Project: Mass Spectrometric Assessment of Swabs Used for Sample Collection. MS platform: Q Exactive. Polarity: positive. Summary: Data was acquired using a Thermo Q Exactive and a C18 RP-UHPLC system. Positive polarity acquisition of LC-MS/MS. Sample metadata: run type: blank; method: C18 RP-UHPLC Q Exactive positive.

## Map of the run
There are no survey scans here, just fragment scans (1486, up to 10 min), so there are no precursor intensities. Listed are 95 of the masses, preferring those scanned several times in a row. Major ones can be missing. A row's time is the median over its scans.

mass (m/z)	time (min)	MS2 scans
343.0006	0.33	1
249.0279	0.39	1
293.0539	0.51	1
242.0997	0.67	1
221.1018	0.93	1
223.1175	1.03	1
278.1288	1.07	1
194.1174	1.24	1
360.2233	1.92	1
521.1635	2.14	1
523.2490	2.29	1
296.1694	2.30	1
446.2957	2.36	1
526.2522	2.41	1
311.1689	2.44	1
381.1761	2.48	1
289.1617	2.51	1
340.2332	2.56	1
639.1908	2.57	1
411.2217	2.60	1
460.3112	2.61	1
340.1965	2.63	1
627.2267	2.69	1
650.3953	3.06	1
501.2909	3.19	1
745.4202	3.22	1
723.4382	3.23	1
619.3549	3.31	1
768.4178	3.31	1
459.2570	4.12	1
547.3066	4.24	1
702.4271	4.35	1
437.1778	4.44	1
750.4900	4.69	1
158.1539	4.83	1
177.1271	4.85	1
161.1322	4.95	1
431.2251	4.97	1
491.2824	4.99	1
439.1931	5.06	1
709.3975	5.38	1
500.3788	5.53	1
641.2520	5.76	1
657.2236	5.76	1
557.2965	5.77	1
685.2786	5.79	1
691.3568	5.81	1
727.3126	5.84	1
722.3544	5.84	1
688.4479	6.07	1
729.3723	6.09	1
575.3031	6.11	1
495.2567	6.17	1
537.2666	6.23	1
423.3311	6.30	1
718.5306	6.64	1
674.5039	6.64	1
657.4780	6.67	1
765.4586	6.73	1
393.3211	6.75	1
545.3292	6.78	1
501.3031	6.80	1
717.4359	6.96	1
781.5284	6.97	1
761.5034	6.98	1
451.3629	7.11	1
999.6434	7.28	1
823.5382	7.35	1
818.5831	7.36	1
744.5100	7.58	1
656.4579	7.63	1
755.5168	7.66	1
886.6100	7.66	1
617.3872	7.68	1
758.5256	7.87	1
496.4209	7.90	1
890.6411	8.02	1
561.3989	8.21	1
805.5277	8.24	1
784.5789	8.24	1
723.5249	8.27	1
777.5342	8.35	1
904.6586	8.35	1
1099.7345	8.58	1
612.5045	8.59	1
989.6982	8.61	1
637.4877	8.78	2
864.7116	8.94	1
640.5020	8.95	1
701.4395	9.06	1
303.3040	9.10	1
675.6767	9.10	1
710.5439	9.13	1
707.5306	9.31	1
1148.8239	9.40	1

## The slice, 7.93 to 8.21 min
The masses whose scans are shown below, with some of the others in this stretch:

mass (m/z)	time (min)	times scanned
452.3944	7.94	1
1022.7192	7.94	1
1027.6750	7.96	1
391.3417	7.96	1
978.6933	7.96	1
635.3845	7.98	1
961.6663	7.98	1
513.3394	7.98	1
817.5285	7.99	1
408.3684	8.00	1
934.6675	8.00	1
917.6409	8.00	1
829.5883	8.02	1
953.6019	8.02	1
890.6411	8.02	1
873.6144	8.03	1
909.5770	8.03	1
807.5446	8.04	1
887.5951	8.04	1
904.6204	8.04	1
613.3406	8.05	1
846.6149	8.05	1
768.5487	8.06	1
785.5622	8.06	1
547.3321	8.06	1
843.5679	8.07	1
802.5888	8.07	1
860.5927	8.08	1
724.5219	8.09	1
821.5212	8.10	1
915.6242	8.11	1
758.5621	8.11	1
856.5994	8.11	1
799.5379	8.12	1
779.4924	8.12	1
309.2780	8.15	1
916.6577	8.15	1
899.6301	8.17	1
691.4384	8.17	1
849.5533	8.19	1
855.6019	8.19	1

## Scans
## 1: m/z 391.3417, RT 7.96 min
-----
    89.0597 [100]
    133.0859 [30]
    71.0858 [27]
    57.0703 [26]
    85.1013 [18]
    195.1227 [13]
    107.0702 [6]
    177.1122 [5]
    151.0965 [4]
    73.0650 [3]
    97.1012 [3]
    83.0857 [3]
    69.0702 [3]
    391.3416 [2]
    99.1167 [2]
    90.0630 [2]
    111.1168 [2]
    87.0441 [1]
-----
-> The ion is C22H47O5+. Estimated probability 1.00. Likely class: Organooxygen compounds.
Assigned peaks:
57.0703 C4H9+
71.0858 C5H11+
85.1013 C6H13+
107.0702 C4H11O3+
151.0965 C6H15O4+
195.1227 C8H19O5+
391.3416 precursor

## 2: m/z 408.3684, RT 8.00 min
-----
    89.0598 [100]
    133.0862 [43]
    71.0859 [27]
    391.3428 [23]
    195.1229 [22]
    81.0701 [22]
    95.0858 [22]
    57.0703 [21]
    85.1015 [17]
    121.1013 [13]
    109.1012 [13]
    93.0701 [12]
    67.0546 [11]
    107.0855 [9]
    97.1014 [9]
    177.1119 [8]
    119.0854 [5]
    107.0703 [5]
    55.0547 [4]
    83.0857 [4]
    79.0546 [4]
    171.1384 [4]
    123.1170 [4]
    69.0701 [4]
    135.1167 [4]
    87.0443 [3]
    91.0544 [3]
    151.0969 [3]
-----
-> C22H50NO5+; most likely C22H46O5 as [M+NH4]+. No structure assigned. Estimated probability 0.96.
Assigned peaks:
55.0547 C4H7+
57.0703 C4H9+
67.0546 C5H7+
71.0859 C5H11+
79.0546 C6H7+
81.0701 C6H9+
83.0857 C6H11+
85.1015 C6H13+
93.0701 C7H9+
95.0858 C7H11+
97.1014 C7H13+
107.0703 C4H11O3+
107.0855 C8H11+
109.1012 C8H13+
119.0854 C9H11+
121.1013 C9H13+
123.1170 C9H15+
171.1384 C10H19O2+
195.1229 C8H19O5+
391.3428 C22H47O5+ (loss of NH3)
Possible structures for C22H46O5 [M+NH4]+ (probability):
0.43 2-[2-[2-(2-tetradecoxyethoxy)ethoxy]ethoxy]ethanol, CCCCCCCCCCCCCCOCCOCCOCCOCCO
0.57 not listed

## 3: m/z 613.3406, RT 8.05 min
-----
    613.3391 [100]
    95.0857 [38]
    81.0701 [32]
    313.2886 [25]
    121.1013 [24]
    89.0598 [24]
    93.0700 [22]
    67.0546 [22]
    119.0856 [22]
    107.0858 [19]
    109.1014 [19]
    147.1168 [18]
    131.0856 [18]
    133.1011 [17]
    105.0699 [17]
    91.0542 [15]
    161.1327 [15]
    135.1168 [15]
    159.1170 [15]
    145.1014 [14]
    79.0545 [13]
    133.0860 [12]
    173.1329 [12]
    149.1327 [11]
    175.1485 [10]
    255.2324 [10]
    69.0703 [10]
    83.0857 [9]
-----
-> [M+Na]+ of C26H54O14, probably HO-PEG13-OH, OCCOCCOCCOCCOCCOCCOCCOCCOCCOCCOCCOCCOCCO. This ion alone may not settle the call. Estimated probability 0.80.
Assigned peaks:
67.0546 C5H7+
69.0703 C5H9+
79.0545 C6H7+
81.0701 C6H9+
83.0857 C6H11+
89.0598 C4H9O2+ (piece *CCOCCO)
91.0542 C7H7+
93.0700 C7H9+
95.0857 C7H11+
105.0699 C8H9+
107.0858 C8H11+
109.1014 C8H13+
119.0856 C9H11+
121.1013 C9H13+
131.0856 C10H11+
135.1168 C10H15+
145.1014 C11H13+
147.1168 C11H15+
149.1327 C11H17+
159.1170 C12H15+
161.1327 C12H17+
173.1329 C13H17+
175.1485 C13H19+
255.2324 C16H31O2+
313.2886 C23H37+
613.3391 precursor

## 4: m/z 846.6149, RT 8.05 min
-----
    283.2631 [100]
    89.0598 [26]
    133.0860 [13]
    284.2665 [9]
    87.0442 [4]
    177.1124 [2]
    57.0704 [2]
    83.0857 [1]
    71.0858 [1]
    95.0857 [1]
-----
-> [M+NH4]+ of C42H84O15; probably CCCCCCCCCCCCCCCC(=O)OCCOCCOCCOCCOCCOCCOCCOCCOCCOCCOCCOCCOCCO or a near isomer. Estimated probability 0.74. Likely class: Fatty Acyls.
Assigned peaks:
89.0598 C4H9O2+
283.2631 C18H35O2+

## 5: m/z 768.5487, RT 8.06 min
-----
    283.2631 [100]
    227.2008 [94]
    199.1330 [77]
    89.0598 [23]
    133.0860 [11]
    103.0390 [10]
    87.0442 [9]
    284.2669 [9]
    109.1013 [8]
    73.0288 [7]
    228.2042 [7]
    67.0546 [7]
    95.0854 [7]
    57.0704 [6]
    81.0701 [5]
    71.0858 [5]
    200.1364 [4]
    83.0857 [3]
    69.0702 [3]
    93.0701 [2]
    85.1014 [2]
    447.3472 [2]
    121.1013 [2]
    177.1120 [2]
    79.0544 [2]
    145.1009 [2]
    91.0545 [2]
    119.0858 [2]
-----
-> C39H78NO13+; most likely C39H74O13 as [M+NH4]+. No structure assigned. Estimated probability 0.79.
Assigned peaks:
57.0704 C4H9+
67.0546 C5H7+
71.0858 C5H11+
73.0288 C3H5O2+
81.0701 C6H9+
87.0442 C4H7O2+
89.0598 C4H9O2+
95.0854 C7H11+
103.0390 C4H7O3+
109.1013 C8H13+
199.1330 C11H19O3+
227.2008 C14H27O2+
283.2631 C18H35O2+

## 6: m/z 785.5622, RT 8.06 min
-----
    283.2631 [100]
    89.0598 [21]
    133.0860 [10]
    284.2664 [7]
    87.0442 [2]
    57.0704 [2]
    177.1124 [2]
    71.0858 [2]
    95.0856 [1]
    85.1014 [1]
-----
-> [M+H]+ of C40H80O14; probably CCCCCCCCCCCCCCCC(=O)OCCOCCOCCOCCOCCOCCOCCOCCOCCOCCOCCOCCO or a near isomer. Estimated probability 0.72.
Assigned peaks:
89.0598 C4H9O2+
283.2631 C18H35O2+

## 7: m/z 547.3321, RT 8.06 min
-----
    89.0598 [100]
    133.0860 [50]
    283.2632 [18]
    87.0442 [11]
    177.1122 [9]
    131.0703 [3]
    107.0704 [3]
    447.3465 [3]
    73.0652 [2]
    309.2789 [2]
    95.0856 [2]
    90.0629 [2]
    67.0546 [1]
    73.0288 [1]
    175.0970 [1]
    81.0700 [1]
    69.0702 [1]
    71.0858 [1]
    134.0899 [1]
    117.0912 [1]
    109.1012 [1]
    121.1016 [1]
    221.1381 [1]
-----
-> [M+H]+ of C24H50O13; probably dodecaethylene glycol, OCCOCCOCCOCCOCCOCCOCCOCCOCCOCCOCCOCCO or a near isomer. Estimated probability 0.81. Likely class: Organooxygen compounds.
Assigned peaks:
87.0442 C4H7O2+
89.0598 C4H9O2+
283.2632 C18H35O2+
Possible structures for C24H50O13 [M+H]+ (probability):
0.41 dodecaethylene glycol, OCCOCCOCCOCCOCCOCCOCCOCCOCCOCCOCCOCCO
0.59 not listed

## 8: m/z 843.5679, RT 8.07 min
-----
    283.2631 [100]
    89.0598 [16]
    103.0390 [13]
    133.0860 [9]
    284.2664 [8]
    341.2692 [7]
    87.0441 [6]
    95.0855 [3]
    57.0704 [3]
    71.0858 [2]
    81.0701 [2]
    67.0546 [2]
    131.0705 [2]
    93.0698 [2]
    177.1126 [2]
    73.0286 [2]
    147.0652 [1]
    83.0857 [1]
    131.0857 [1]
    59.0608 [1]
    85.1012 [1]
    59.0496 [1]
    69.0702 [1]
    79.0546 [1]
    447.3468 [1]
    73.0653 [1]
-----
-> The ion is C42H83O16+. This ion alone may not settle the call. Estimated probability 0.95.
Assigned peaks:
87.0441 C4H7O2+
89.0598 C4H9O2+
103.0390 C4H7O3+
283.2631 C18H35O2+
341.2692 C20H37O4+

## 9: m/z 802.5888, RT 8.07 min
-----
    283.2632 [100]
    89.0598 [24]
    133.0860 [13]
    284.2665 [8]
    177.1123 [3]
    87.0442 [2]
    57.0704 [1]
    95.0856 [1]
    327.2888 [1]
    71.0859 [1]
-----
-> Comes out with scan 6, and the two masses fit one molecule, C40H80O14, as [M+H]+ there and [M+NH4]+ here. [M+NH4]+ of C40H80O14; probably CCCCCCCCCCCCCCCC(=O)OCCOCCOCCOCCOCCOCCOCCOCCOCCOCCOCCOCCO or a near isomer. Estimated probability 0.72. Likely class: Fatty Acyls.
Assigned peaks:
89.0598 C4H9O2+
283.2632 C18H35O2+

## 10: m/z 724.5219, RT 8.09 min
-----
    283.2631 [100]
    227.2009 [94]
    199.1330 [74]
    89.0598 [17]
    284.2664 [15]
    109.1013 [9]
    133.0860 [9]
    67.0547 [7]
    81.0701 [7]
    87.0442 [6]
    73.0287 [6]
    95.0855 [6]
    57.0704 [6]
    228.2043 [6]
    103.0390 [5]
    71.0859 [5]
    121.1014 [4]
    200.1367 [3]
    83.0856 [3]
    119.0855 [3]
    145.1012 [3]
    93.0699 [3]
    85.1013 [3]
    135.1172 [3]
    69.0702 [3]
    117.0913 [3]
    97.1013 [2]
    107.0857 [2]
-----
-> C37H74NO12+; most likely C37H70O12 as [M+NH4]+. No structure assigned. Estimated probability 0.94.
Assigned peaks:
57.0704 C4H9+
67.0547 C5H7+
71.0859 C5H11+
73.0287 C3H5O2+
81.0701 C6H9+
87.0442 C4H7O2+
89.0598 C4H9O2+
95.0855 C7H11+
103.0390 C4H7O3+
109.1013 C8H13+
199.1330 C11H19O3+
227.2009 C14H27O2+
283.2631 C18H35O2+

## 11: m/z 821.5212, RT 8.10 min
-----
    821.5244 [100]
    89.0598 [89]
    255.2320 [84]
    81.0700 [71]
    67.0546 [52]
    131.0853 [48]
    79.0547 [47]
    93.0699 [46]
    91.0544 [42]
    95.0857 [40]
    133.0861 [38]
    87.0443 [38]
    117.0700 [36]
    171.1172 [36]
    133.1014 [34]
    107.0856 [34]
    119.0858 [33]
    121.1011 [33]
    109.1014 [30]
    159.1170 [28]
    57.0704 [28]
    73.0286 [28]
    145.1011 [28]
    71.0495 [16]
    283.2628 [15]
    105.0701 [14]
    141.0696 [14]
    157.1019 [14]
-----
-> C40H78NaO15+; most likely C40H78O15 as [M+Na]+. No structure assigned. This ion alone may not settle the call. Estimated probability 0.85.
Assigned peaks:
57.0704 C4H9+
67.0546 C5H7+
71.0495 C4H7O+
73.0286 C3H5O2+
79.0547 C6H7+
81.0700 C6H9+
87.0443 C4H7O2+
89.0598 C4H9O2+
91.0544 C7H7+
93.0699 C7H9+
95.0857 C7H11+
105.0701 C8H9+
107.0856 C8H11+
109.1014 C8H13+
117.0700 C9H9+
119.0858 C9H11+
121.1011 C9H13+
131.0853 C10H11+
141.0696 C11H9+
145.1011 C11H13+
157.1019 C12H13+
159.1170 C12H15+
171.1172 C13H15+
255.2320 C16H31O2+
283.2628 C18H35O2+
821.5244 precursor

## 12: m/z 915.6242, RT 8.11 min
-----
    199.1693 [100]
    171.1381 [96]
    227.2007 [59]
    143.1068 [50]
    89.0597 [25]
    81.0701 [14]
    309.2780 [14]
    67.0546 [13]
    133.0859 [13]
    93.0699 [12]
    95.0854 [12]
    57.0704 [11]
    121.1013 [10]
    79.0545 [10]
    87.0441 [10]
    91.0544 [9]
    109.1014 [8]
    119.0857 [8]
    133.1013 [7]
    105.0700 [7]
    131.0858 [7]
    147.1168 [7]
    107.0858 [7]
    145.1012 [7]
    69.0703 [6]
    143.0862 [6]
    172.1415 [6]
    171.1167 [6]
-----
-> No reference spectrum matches. No confident formula. Low-mass fragments fit 171.1381 C10H19O2+, 171.1167 C13H15+, 147.1168 C11H15+, 145.1012 C11H13+, 143.1068 C8H15O2+, 143.0862 C11H11+, 131.0858 C10H11+, 121.1013 C9H13+, 119.0857 C9H11+, 109.1014 C8H13+, 107.0858 C8H11+, 105.0700 C8H9+, 95.0854 C7H11+, 93.0699 C7H9+, 91.0544 C7H7+, 89.0597 C4H9O2+, 87.0441 C4H7O2+, 81.0701 C6H9+, 79.0545 C6H7+, 69.0703 C5H9+, 67.0546 C5H7+, 57.0704 C4H9+.

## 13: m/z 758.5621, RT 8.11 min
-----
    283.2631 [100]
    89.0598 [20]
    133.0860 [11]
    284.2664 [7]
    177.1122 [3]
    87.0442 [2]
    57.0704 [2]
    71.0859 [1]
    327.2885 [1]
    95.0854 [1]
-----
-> [M+NH4]+ of C38H76O13; a weak lead is CCCCCCCCCCCCCCCC(=O)OCCOCCOCCOCCOCCOCCOCCOCCOCCOCCOCCO or something close to it. Estimated probability 0.68.
Assigned peaks:
89.0598 C4H9O2+
283.2631 C18H35O2+

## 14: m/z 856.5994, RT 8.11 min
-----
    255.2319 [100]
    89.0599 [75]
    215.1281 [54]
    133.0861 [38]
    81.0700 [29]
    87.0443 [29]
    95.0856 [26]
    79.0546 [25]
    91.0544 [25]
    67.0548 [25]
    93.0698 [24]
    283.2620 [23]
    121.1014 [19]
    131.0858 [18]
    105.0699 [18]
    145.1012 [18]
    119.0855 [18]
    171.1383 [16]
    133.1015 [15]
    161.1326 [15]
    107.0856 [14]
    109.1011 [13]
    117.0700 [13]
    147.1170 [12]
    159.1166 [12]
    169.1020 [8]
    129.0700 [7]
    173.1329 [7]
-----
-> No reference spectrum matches. No confident formula. Low-mass fragments fit 173.1329 C13H17+, 171.1383 C10H19O2+, 169.1020 C13H13+, 161.1326 C12H17+, 159.1166 C12H15+, 147.1170 C11H15+, 145.1012 C11H13+, 131.0858 C10H11+, 129.0700 C10H9+, 121.1014 C9H13+, 119.0855 C9H11+, 117.0700 C9H9+, 109.1011 C8H13+, 107.0856 C8H11+, 105.0699 C8H9+, 95.0856 C7H11+, 93.0698 C7H9+, 91.0544 C7H7+, 89.0599 C4H9O2+, 87.0443 C4H7O2+, 81.0700 C6H9+, 79.0546 C6H7+, 67.0548 C5H7+.

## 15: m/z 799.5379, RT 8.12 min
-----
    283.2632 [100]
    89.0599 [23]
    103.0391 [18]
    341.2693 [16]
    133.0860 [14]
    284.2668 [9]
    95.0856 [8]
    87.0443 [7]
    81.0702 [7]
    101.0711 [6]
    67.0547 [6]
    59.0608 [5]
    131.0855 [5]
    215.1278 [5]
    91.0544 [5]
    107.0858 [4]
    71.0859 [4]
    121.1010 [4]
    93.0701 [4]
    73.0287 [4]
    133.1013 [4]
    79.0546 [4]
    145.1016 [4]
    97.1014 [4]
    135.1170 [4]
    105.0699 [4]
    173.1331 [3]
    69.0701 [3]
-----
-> Comes out with scan 11, and the two masses fit one molecule, C40H78O15, as [M+Na]+ there and [M+H]+ here. [M+H]+ of C40H78O15; a weak lead is CCCCCCCCCCCCCCCC(=O)OCCOCCOCCOCCOCCOCCOCCOCCOCCOCCOCCOCC(=O)O or something close to it. Estimated probability 0.50.
Assigned peaks:
67.0547 C5H7+
71.0859 C5H11+
73.0287 C3H5O2+
81.0702 C6H9+
87.0443 C4H7O2+
89.0599 C4H9O2+
91.0544 C7H7+
93.0701 C7H9+
95.0856 C7H11+
103.0391 C4H7O3+
107.0858 C8H11+
121.1010 C9H13+
131.0855 C10H11+
215.1278 C11H19O4+
283.2632 C18H35O2+
341.2693 C20H37O4+

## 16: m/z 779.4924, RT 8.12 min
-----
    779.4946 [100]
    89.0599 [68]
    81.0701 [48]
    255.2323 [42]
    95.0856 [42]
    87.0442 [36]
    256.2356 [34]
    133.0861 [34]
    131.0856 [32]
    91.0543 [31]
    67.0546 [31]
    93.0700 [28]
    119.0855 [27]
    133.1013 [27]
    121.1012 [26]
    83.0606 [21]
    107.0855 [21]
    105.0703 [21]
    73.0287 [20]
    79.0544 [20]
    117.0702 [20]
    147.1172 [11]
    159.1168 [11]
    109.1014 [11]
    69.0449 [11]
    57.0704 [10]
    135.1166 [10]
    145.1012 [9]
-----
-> Appears at about the same time as scan 13, and the two masses fit one molecule, C38H76O13, as [M+NH4]+ there and [M+K]+ here. [M+K]+ of C38H76O13; a weak lead is CCCCCCCCCCCCCCCC(=O)OCCOCCOCCOCCOCCOCCOCCOCCOCCOCCOCCO or something close to it. This ion alone may not settle the call. Estimated probability 0.57.
Assigned peaks:
57.0704 C4H9+
67.0546 C5H7+
73.0287 C3H5O2+
79.0544 C6H7+
81.0701 C6H9+
87.0442 C4H7O2+
89.0599 C4H9O2+
91.0543 C7H7+
93.0700 C7H9+
95.0856 C7H11+
105.0703 C8H9+
107.0855 C8H11+
109.1014 C8H13+
117.0702 C9H9+
119.0855 C9H11+
121.1012 C9H13+
131.0856 C10H11+
135.1166 C10H15+
145.1012 C11H13+
147.1172 C11H15+
159.1168 C12H15+
255.2323 C16H31O2+
779.4946 precursor

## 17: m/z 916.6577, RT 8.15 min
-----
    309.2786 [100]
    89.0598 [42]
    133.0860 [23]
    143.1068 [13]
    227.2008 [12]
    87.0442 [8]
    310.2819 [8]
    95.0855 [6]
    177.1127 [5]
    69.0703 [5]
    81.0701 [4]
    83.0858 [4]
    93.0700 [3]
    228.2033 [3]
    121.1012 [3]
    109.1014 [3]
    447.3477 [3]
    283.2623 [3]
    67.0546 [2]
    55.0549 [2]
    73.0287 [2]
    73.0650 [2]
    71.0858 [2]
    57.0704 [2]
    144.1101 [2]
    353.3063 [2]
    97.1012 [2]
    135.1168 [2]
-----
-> [M+NH4]+ of C46H90O16; probably CCCCCCCCC=CCCCCCCCC(=O)OCCOCCOCCOCCOCCOCCOCCOCCOCCOCCOCCOCCOCCOCCO or a near isomer. Estimated probability 0.72.
Assigned peaks:
69.0703 C5H9+
81.0701 C6H9+
87.0442 C4H7O2+
89.0598 C4H9O2+
95.0855 C7H11+
143.1068 C8H15O2+
227.2008 C14H27O2+
309.2786 C20H37O2+

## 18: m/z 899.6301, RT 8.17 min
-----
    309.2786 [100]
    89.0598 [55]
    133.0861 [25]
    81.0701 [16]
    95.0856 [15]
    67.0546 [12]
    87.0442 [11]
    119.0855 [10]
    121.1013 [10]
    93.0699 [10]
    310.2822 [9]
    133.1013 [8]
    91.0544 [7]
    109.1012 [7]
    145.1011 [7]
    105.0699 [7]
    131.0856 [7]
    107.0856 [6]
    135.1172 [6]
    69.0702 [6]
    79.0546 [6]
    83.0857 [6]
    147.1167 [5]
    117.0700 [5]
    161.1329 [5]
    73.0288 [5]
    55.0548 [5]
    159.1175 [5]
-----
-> Appears at about the same time as scan 17, and together they fit one molecule, C46H90O16, as [M+NH4]+ there and [M+H]+ here. The ion is then C46H91O16+.
Assigned peaks:
55.0548 C4H7+
67.0546 C5H7+
69.0702 C5H9+
73.0288 C3H5O2+
79.0546 C6H7+
81.0701 C6H9+
83.0857 C6H11+
87.0442 C4H7O2+
89.0598 C4H9O2+
91.0544 C7H7+
93.0699 C7H9+
95.0856 C7H11+
105.0699 C8H9+
107.0856 C8H11+
109.1012 C8H13+
117.0700 C9H9+
119.0855 C9H11+
121.1013 C9H13+
131.0856 C10H11+
135.1172 C10H15+
145.1011 C11H13+
147.1167 C11H15+
159.1175 C12H15+
161.1329 C12H17+
309.2786 C20H37O2+

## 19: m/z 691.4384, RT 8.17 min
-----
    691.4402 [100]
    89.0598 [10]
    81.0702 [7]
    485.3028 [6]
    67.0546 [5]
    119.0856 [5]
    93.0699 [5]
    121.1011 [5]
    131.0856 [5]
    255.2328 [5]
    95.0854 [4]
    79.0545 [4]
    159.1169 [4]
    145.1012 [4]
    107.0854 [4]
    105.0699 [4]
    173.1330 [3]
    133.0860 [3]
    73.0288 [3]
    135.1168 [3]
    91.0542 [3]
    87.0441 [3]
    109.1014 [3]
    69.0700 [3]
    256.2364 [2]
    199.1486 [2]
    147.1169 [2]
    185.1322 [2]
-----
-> [M+K]+ of C34H68O11; a weak lead is CCCCCCCCCCCCCCCC(=O)OCCOCCOCCOCCOCCOCCOCCOCCOCCO or something close to it. This ion alone may not settle the call. Estimated probability 0.52.
Assigned peaks:
67.0546 C5H7+
69.0700 C5H9+
73.0288 C3H5O2+
79.0545 C6H7+
81.0702 C6H9+
87.0441 C4H7O2+
89.0598 C4H9O2+
91.0542 C7H7+
93.0699 C7H9+
95.0854 C7H11+
105.0699 C8H9+
107.0854 C8H11+
109.1014 C8H13+
119.0856 C9H11+
121.1011 C9H13+
131.0856 C10H11+
135.1168 C10H15+
145.1012 C11H13+
147.1169 C11H15+
159.1169 C12H15+
173.1330 C13H17+
185.1322 C14H17+
199.1486 C15H19+
255.2328 C16H31O2+
691.4402 precursor

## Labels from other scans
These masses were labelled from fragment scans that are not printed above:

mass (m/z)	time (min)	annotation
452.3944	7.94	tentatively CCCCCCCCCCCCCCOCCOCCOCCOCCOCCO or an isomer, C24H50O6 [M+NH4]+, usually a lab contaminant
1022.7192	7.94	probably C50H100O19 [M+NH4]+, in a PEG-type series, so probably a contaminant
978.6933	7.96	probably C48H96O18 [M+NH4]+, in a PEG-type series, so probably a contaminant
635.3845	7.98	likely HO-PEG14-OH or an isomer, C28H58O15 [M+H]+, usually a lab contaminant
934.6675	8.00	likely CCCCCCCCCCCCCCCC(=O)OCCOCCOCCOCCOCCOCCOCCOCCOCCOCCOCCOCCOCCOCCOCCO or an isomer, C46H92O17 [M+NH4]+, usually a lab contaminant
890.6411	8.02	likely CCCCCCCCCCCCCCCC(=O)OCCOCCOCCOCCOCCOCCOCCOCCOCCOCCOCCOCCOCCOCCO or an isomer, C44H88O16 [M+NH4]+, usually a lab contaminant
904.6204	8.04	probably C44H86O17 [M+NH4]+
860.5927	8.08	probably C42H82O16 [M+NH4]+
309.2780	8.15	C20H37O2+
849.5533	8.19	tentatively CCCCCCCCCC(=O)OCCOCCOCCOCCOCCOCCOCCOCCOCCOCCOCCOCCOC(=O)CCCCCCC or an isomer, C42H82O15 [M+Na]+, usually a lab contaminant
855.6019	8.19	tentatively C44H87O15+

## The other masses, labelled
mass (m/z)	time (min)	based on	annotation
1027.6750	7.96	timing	probably [M+Na]+ of the molecule that gives 1022.7192 (C50H100O19), in a PEG-type series, so probably a contaminant
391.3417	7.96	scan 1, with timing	probably [M+H]+ of the molecule that gives 408.3684 (C22H46O5), in a PEG-type series, so probably a contaminant
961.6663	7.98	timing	probably [M+H]+ of the molecule that gives 978.6933 (C48H96O18), in a PEG-type series, so probably a contaminant
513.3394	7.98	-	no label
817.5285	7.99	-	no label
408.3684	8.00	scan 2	probably C22H46O5 [M+NH4]+, in a PEG-type series, so probably a contaminant
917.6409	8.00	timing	probably [M+H]+ of the molecule that gives 934.6675 (C46H92O17), usually a lab contaminant
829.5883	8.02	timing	probably [M+H]+ of the molecule that gives 846.6149 (C42H84O15), usually a lab contaminant
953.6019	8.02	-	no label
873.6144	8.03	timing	probably [M+H]+ of the molecule that gives 890.6411 (C44H88O16), usually a lab contaminant
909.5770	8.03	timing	probably [M+Na]+ of the molecule that gives 904.6204 (C44H86O17)
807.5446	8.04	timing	probably [M+Na]+ of the molecule that gives 785.5622 (C40H80O14), usually a lab contaminant
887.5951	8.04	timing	probably [M+H]+ of the molecule that gives 904.6204 (C44H86O17)
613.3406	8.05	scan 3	likely HO-PEG13-OH, C26H54O14 [M+Na]+, usually a lab contaminant
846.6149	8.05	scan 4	likely CCCCCCCCCCCCCCCC(=O)OCCOCCOCCOCCOCCOCCOCCOCCOCCOCCOCCOCCOCCO or an isomer, C42H84O15 [M+NH4]+, usually a lab contaminant
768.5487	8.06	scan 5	probably C39H74O13 [M+NH4]+
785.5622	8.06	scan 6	likely CCCCCCCCCCCCCCCC(=O)OCCOCCOCCOCCOCCOCCOCCOCCOCCOCCOCCOCCO or an isomer, C40H80O14 [M+H]+, usually a lab contaminant
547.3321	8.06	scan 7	likely dodecaethylene glycol or an isomer, C24H50O13 [M+H]+, usually a lab contaminant
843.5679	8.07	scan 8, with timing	probably [M+H]+ of the molecule that gives 860.5927 (C42H82O16)
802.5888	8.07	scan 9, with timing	probably [M+NH4]+ of the molecule that gives 785.5622 (C40H80O14), usually a lab contaminant
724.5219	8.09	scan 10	probably C37H70O12 [M+NH4]+
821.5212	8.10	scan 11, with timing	probably [M+Na]+ of the molecule that gives 799.5379 (C40H78O15), usually a lab contaminant
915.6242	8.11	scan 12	no label
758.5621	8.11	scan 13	tentatively CCCCCCCCCCCCCCCC(=O)OCCOCCOCCOCCOCCOCCOCCOCCOCCOCCOCCO or an isomer, C38H76O13 [M+NH4]+, usually a lab contaminant
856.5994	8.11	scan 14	no label
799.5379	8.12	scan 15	tentatively CCCCCCCCCCCCCCCC(=O)OCCOCCOCCOCCOCCOCCOCCOCCOCCOCCOCCOCC(=O)O or an isomer, C40H78O15 [M+H]+, usually a lab contaminant
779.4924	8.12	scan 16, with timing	probably [M+K]+ of the molecule that gives 758.5621 (C38H76O13), usually a lab contaminant
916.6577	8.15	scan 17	likely CCCCCCCCC=CCCCCCCCC(=O)OCCOCCOCCOCCOCCOCCOCCOCCOCCOCCOCCOCCOCCOCCO or an isomer, C46H90O16 [M+NH4]+, usually a lab contaminant
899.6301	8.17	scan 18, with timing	probably [M+H]+ of the molecule that gives 916.6577 (C46H90O16), usually a lab contaminant
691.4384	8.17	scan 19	tentatively CCCCCCCCCCCCCCCC(=O)OCCOCCOCCOCCOCCOCCOCCOCCOCCO or an isomer, C34H68O11 [M+K]+, usually a lab contaminant

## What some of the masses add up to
- At 7.94 min, 2 masses probably come from one molecule, C50H100O19, in a PEG-type series, so probably a contaminant: 1022.7192 [M+NH4]+ and 1027.6750 [M+Na]+.
- At 7.96 min, 2 masses probably come from one molecule, C48H96O18, in a PEG-type series, so probably a contaminant: 978.6933 [M+NH4]+ and 961.6663 [M+H]+.
- At 8.00 min, 2 masses probably come from one molecule, C22H46O5, in a PEG-type series, so probably a contaminant: 408.3684 [M+NH4]+ and 391.3417 [M+H]+.
- At 8.00 min, 2 masses probably come from one molecule, likely CCCCCCCCCCCCCCCC(=O)OCCOCCOCCOCCOCCOCCOCCOCCOCCOCCOCCOCCOCCOCCOCCO or an isomer (C46H92O17), usually a lab contaminant: 934.6675 [M+NH4]+ and 917.6409 [M+H]+.
- At 8.02 min, 2 masses probably come from one molecule, likely CCCCCCCCCCCCCCCC(=O)OCCOCCOCCOCCOCCOCCOCCOCCOCCOCCOCCOCCOCCOCCO or an isomer (C44H88O16), usually a lab contaminant: 890.6411 [M+NH4]+ and 873.6144 [M+H]+.
- At 8.04 min, 3 masses probably come from one molecule, C44H86O17: 904.6204 [M+NH4]+, 887.5951 [M+H]+ and 909.5770 [M+Na]+.
- At 8.05 min, 2 masses probably come from one molecule, likely CCCCCCCCCCCCCCCC(=O)OCCOCCOCCOCCOCCOCCOCCOCCOCCOCCOCCOCCOCCO or an isomer (C42H84O15), usually a lab contaminant: 846.6149 [M+NH4]+ and 829.5883 [M+H]+.
- At 8.06 min, 3 masses probably come from one molecule, likely CCCCCCCCCCCCCCCC(=O)OCCOCCOCCOCCOCCOCCOCCOCCOCCOCCOCCOCCO or an isomer (C40H80O14), usually a lab contaminant: 785.5622 [M+H]+, 807.5446 [M+Na]+ and 802.5888 [M+NH4]+.
- At 8.08 min, 2 masses probably come from one molecule, C42H82O16: 860.5927 [M+NH4]+ and 843.5679 [M+H]+.
- At 8.11 min, 2 masses probably come from one molecule, tentatively CCCCCCCCCCCCCCCC(=O)OCCOCCOCCOCCOCCOCCOCCOCCOCCOCCOCCO or an isomer (C38H76O13), usually a lab contaminant: 758.5621 [M+NH4]+ and 779.4924 [M+K]+.
- At 8.12 min, 2 masses probably come from one molecule, tentatively CCCCCCCCCCCCCCCC(=O)OCCOCCOCCOCCOCCOCCOCCOCCOCCOCCOCCOCC(=O)O or an isomer (C40H78O15), usually a lab contaminant: 799.5379 [M+H]+ and 821.5212 [M+Na]+.
- At 8.15 min, 2 masses probably come from one molecule, likely CCCCCCCCC=CCCCCCCCC(=O)OCCOCCOCCOCCOCCOCCOCCOCCOCCOCCOCCOCCOCCOCCO or an isomer (C46H90O16), usually a lab contaminant: 916.6577 [M+NH4]+ and 899.6301 [M+H]+.